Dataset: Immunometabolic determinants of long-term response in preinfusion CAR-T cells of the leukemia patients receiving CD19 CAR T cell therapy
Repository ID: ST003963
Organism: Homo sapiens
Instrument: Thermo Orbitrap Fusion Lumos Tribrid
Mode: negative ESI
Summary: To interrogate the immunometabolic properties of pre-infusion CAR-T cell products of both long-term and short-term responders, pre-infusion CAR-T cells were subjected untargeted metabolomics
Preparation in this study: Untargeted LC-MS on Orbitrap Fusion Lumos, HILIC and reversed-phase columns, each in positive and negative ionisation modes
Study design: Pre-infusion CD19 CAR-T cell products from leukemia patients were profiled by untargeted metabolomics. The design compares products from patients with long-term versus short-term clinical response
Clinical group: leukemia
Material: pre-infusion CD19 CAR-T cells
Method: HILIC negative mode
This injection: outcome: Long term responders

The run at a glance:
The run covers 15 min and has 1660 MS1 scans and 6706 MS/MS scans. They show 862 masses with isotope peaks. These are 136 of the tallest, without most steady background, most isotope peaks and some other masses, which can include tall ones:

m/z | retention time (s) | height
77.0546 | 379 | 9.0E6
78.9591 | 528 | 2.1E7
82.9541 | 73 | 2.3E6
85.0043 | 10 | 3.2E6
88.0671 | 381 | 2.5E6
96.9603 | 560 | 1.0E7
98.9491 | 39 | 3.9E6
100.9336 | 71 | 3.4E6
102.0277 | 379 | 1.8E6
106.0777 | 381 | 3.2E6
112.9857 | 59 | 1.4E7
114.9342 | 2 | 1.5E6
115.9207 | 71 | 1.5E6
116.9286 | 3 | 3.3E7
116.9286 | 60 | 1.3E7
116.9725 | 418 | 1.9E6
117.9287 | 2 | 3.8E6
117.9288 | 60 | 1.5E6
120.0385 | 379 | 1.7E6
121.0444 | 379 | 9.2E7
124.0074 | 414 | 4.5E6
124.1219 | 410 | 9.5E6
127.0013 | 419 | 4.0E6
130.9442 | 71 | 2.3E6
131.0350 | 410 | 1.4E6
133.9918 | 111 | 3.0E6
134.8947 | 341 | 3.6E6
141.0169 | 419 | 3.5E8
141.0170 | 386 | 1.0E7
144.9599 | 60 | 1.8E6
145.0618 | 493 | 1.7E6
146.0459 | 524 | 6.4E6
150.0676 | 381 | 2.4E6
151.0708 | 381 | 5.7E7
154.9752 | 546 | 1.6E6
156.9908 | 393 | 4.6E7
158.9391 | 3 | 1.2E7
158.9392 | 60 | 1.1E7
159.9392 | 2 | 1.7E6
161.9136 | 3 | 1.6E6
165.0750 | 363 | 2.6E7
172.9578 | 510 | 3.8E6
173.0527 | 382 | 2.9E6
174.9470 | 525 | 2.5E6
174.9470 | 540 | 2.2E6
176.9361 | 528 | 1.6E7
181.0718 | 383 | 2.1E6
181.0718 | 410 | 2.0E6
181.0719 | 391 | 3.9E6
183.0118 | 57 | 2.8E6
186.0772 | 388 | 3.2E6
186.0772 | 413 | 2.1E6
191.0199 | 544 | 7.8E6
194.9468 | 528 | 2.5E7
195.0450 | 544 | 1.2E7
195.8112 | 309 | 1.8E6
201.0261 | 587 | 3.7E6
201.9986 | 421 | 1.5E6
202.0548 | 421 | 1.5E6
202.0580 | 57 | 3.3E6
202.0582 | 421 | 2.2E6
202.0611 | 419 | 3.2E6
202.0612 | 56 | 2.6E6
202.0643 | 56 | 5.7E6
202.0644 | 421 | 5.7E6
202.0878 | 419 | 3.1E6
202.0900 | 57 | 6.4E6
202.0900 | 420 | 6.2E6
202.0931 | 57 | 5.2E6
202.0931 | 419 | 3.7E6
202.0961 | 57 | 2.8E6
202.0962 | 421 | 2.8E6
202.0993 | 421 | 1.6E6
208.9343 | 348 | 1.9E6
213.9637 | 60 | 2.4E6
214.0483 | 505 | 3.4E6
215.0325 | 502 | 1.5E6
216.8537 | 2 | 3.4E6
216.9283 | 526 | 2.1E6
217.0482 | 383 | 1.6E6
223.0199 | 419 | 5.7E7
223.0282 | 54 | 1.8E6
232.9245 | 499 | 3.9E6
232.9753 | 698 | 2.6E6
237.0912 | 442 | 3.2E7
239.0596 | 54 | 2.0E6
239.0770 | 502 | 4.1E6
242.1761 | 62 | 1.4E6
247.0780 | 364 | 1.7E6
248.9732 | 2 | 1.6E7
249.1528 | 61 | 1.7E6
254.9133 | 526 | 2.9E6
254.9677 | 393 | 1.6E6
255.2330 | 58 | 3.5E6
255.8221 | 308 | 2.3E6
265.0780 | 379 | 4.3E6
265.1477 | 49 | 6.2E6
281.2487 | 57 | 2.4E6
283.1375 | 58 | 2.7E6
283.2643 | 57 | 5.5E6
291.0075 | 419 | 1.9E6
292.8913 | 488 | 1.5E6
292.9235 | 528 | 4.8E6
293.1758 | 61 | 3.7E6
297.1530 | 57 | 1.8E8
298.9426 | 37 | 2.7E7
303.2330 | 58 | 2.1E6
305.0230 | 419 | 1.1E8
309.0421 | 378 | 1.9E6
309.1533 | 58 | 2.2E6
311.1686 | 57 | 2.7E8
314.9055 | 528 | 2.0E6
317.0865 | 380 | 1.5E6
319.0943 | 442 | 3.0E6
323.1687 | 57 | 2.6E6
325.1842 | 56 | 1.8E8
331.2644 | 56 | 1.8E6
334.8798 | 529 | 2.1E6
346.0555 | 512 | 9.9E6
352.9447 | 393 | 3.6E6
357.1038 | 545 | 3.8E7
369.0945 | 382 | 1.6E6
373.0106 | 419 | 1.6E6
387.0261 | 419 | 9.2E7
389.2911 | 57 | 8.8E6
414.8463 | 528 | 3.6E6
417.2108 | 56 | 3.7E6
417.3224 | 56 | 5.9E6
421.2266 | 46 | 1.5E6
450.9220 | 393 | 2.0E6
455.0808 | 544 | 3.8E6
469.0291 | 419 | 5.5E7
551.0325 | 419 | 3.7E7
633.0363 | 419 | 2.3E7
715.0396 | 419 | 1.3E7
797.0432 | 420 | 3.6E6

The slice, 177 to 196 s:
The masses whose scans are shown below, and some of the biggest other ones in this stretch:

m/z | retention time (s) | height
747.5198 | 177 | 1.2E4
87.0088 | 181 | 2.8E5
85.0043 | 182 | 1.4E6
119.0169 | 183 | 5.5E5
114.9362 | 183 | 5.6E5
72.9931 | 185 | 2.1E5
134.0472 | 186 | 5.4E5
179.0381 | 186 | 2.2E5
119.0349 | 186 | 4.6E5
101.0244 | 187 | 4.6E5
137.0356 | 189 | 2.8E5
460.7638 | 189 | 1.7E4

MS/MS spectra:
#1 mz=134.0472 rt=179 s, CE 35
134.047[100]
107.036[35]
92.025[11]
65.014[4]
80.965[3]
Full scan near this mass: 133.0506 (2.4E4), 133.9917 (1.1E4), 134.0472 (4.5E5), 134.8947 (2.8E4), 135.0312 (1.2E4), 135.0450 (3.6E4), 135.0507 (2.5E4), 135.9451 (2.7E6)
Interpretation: Adenine, Nc1nc[nH]c2ncnc1-2; C5H5N5, [M-H]-. No standard was run. (p = 0.95).
Annotated peaks:
  134.047 = C5H4N5- precursor
  107.036 = C4H3N4- loss of HCN
  92.025 = C4H2N3- loss of CH2N2
  65.014 = C3HN2- loss of C2H3N3
Possible structures for C5H5N5 [M-H]- (probability):
  95% Adenine, Nc1nc[nH]c2ncnc1-2
  5% not listed

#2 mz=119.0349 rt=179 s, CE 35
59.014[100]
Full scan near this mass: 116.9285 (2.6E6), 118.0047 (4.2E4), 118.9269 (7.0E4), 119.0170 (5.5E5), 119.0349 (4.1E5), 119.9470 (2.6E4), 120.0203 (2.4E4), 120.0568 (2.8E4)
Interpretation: The ion is C4H7O4-. (p = 1.00) The spectrum may be mixed.
Annotated peaks:
  59.014 = C2H3O2- loss of C2H4O2

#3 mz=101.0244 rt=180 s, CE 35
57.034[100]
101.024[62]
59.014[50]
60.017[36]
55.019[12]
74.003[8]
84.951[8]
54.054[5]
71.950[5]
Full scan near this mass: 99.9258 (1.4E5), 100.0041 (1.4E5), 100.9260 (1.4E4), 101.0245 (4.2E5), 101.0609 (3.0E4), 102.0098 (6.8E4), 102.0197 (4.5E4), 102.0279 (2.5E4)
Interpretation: The ion is C4H5O3-. (p = 1.00).
Annotated peaks:
  101.024 = C4H5O3- precursor
  59.014 = C2H3O2- loss of C2H2O
  57.034 = C3H5O- loss of CO2
  55.019 = C3H3O- loss of CH2O2

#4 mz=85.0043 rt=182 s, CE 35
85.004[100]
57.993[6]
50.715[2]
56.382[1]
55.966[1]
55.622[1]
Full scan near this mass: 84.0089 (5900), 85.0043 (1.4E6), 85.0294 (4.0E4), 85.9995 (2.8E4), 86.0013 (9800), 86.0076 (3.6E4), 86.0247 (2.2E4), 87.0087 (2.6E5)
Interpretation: C2HN2O2-; most likely C2H2N2O2 as [M-H]-. No structure assigned. (p = 0.95).
Annotated peaks:
  85.004 = C2HN2O2- precursor
  57.993 = CNO2- loss of HCN

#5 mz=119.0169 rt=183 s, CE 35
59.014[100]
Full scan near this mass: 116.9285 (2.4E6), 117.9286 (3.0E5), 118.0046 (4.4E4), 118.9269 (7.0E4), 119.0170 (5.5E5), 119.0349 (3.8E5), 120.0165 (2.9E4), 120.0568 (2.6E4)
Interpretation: C4H7O2S-; most likely C4H8O2S as [M-H]-. No structure assigned. (p = 0.89).
Annotated peaks:
  59.014 = C2H3O2- loss of C2H4S
Possible structures for C4H8O2S [M-H]- (probability):
  21% 3-(Methylthio)propionic acid, CSCCC(=O)O
  3% 2-sulfanylethyl acetate, CC(=O)OCCS
  76% not listed

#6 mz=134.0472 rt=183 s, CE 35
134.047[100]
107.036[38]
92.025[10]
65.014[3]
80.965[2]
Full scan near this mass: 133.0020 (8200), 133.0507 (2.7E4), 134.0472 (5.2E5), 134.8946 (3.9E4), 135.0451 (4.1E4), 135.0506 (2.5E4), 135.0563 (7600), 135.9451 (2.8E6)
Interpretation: Adenine, Nc1nc[nH]c2ncnc1-2; C5H5N5, [M-H]-. No standard was run. (p = 0.95).
Annotated peaks:
  134.047 = C5H4N5- precursor
  107.036 = C4H3N4- loss of HCN
  92.025 = C4H2N3- loss of CH2N2
  65.014 = C3HN2- loss of C2H3N3
Possible structures for C5H5N5 [M-H]- (probability):
  95% Adenine, Nc1nc[nH]c2ncnc1-2
  5% not listed

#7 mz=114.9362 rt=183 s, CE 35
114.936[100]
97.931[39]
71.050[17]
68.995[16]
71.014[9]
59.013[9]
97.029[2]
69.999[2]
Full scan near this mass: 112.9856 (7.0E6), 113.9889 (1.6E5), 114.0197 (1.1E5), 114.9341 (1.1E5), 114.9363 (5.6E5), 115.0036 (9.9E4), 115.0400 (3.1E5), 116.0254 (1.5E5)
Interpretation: Unassigned. The spectrum may be mixed.

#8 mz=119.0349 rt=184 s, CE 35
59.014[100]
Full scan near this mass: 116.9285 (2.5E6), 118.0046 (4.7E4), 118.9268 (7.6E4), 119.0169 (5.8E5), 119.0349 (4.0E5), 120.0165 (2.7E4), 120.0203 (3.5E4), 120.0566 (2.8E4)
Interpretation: The ion is C4H7O4-. (p = 1.00) The spectrum may be mixed.
Annotated peaks:
  59.014 = C2H3O2- loss of C2H4O2

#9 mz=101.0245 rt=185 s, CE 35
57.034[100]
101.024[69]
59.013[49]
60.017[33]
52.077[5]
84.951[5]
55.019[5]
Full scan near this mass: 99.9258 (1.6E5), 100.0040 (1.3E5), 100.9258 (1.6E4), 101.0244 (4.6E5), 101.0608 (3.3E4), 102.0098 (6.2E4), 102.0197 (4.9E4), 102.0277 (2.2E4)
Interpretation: The ion is C4H5O3-. (p = 1.00).
Annotated peaks:
  101.024 = C4H5O3- precursor
  59.013 = C2H3O2- loss of C2H2O
  57.034 = C3H5O- loss of CO2
  55.019 = C3H3O- loss of CH2O2

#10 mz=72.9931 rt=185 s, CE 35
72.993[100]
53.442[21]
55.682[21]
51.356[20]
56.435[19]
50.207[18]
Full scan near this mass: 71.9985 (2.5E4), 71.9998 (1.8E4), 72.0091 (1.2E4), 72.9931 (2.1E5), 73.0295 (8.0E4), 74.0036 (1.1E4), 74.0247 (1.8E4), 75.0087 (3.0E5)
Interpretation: The ion is C2HO3-. A better scan would help confirm this.

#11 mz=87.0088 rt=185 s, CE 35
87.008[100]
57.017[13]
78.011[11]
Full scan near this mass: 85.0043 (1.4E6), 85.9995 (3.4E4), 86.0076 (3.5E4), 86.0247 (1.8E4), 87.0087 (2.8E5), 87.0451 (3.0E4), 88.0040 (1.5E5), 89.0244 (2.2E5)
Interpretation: The ion is C3H3O3-. A better scan would help confirm this.

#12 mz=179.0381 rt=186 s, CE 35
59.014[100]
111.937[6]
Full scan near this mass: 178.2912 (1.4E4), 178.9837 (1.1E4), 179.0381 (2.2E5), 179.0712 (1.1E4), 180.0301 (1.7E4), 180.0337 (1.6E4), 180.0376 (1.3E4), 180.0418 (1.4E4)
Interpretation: Best ion formula, uncertain: C6H11O4S-. This ion alone may not settle the call. (p = 0.74).
Annotated peaks:
  59.014 = C2H3O2-

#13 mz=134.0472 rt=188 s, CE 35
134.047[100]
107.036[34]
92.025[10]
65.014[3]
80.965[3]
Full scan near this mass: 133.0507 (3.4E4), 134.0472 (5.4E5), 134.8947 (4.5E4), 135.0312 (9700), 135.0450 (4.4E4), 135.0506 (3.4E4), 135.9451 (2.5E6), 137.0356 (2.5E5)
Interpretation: Adenine, Nc1nc[nH]c2ncnc1-2; C5H5N5, [M-H]-. No standard was run. (p = 0.95).
Annotated peaks:
  134.047 = C5H4N5- precursor
  107.036 = C4H3N4- loss of HCN
  92.025 = C4H2N3- loss of CH2N2
  65.014 = C3HN2- loss of C2H3N3
Possible structures for C5H5N5 [M-H]- (probability):
  95% Adenine, Nc1nc[nH]c2ncnc1-2
  5% not listed

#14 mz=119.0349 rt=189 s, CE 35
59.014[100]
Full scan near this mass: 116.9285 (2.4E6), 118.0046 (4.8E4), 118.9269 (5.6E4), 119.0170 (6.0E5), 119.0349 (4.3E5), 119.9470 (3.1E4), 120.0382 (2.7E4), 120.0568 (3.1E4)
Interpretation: The ion is C4H7O4-. (p = 1.00) The spectrum may be mixed.
Annotated peaks:
  59.014 = C2H3O2- loss of C2H4O2

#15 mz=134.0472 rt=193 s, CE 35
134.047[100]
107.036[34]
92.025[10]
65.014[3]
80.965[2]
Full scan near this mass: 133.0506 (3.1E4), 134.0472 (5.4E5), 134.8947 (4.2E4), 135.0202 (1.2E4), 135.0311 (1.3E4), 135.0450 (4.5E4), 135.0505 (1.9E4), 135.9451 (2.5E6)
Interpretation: Adenine, Nc1nc[nH]c2ncnc1-2; C5H5N5, [M-H]-. No standard was run. (p = 0.94).
Annotated peaks:
  134.047 = C5H4N5- precursor
  107.036 = C4H3N4- loss of HCN
  92.025 = C4H2N3- loss of CH2N2
  65.014 = C3HN2- loss of C2H3N3
Possible structures for C5H5N5 [M-H]- (probability):
  94% Adenine, Nc1nc[nH]c2ncnc1-2
  6% not listed

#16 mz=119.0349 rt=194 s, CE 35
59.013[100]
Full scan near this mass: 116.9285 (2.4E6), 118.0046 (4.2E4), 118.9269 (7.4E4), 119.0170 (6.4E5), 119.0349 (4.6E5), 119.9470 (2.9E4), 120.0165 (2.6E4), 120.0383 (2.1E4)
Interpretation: The ion is C4H7O4-. (p = 1.00) The spectrum may be mixed.
Annotated peaks:
  59.013 = C2H3O2- loss of C2H4O2

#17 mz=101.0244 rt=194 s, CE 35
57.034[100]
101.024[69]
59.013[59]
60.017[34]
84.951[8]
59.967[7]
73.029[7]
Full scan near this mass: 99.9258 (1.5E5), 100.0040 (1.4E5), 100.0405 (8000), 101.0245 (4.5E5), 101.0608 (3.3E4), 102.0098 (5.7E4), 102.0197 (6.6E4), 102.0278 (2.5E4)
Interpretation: The ion is C4H5O3-. (p = 1.00).
Annotated peaks:
  101.024 = C4H5O3- precursor
  73.029 = C3H5O2- loss of CO
  59.013 = C2H3O2- loss of C2H2O
  57.034 = C3H5O- loss of CO2

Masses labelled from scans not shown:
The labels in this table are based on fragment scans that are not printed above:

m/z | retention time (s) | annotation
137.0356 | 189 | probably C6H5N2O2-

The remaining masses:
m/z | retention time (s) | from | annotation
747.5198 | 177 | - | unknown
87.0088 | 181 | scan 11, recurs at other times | probably C3H3O3- (perhaps background, or a peak's tail)
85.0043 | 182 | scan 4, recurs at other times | probably C2H2N2O2 [M-H]- (perhaps background, or a peak's tail)
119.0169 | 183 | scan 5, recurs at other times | probably C4H8O2S [M-H]- (perhaps background, or a peak's tail)
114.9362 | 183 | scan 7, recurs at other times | unknown (perhaps background, or a peak's tail)
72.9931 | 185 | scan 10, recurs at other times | probably C2HO3- (perhaps background, or a peak's tail)
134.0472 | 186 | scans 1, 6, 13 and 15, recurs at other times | Adenine, C5H5N5 [M-H]- (perhaps background, or a peak's tail)
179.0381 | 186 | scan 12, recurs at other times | tentatively C6H11O4S- (perhaps background, or a peak's tail)
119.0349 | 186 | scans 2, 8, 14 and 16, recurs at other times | C4H7O4- (the spectrum may be mixed) (perhaps background, or a peak's tail)
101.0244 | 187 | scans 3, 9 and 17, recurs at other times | C4H5O3- (perhaps background, or a peak's tail)
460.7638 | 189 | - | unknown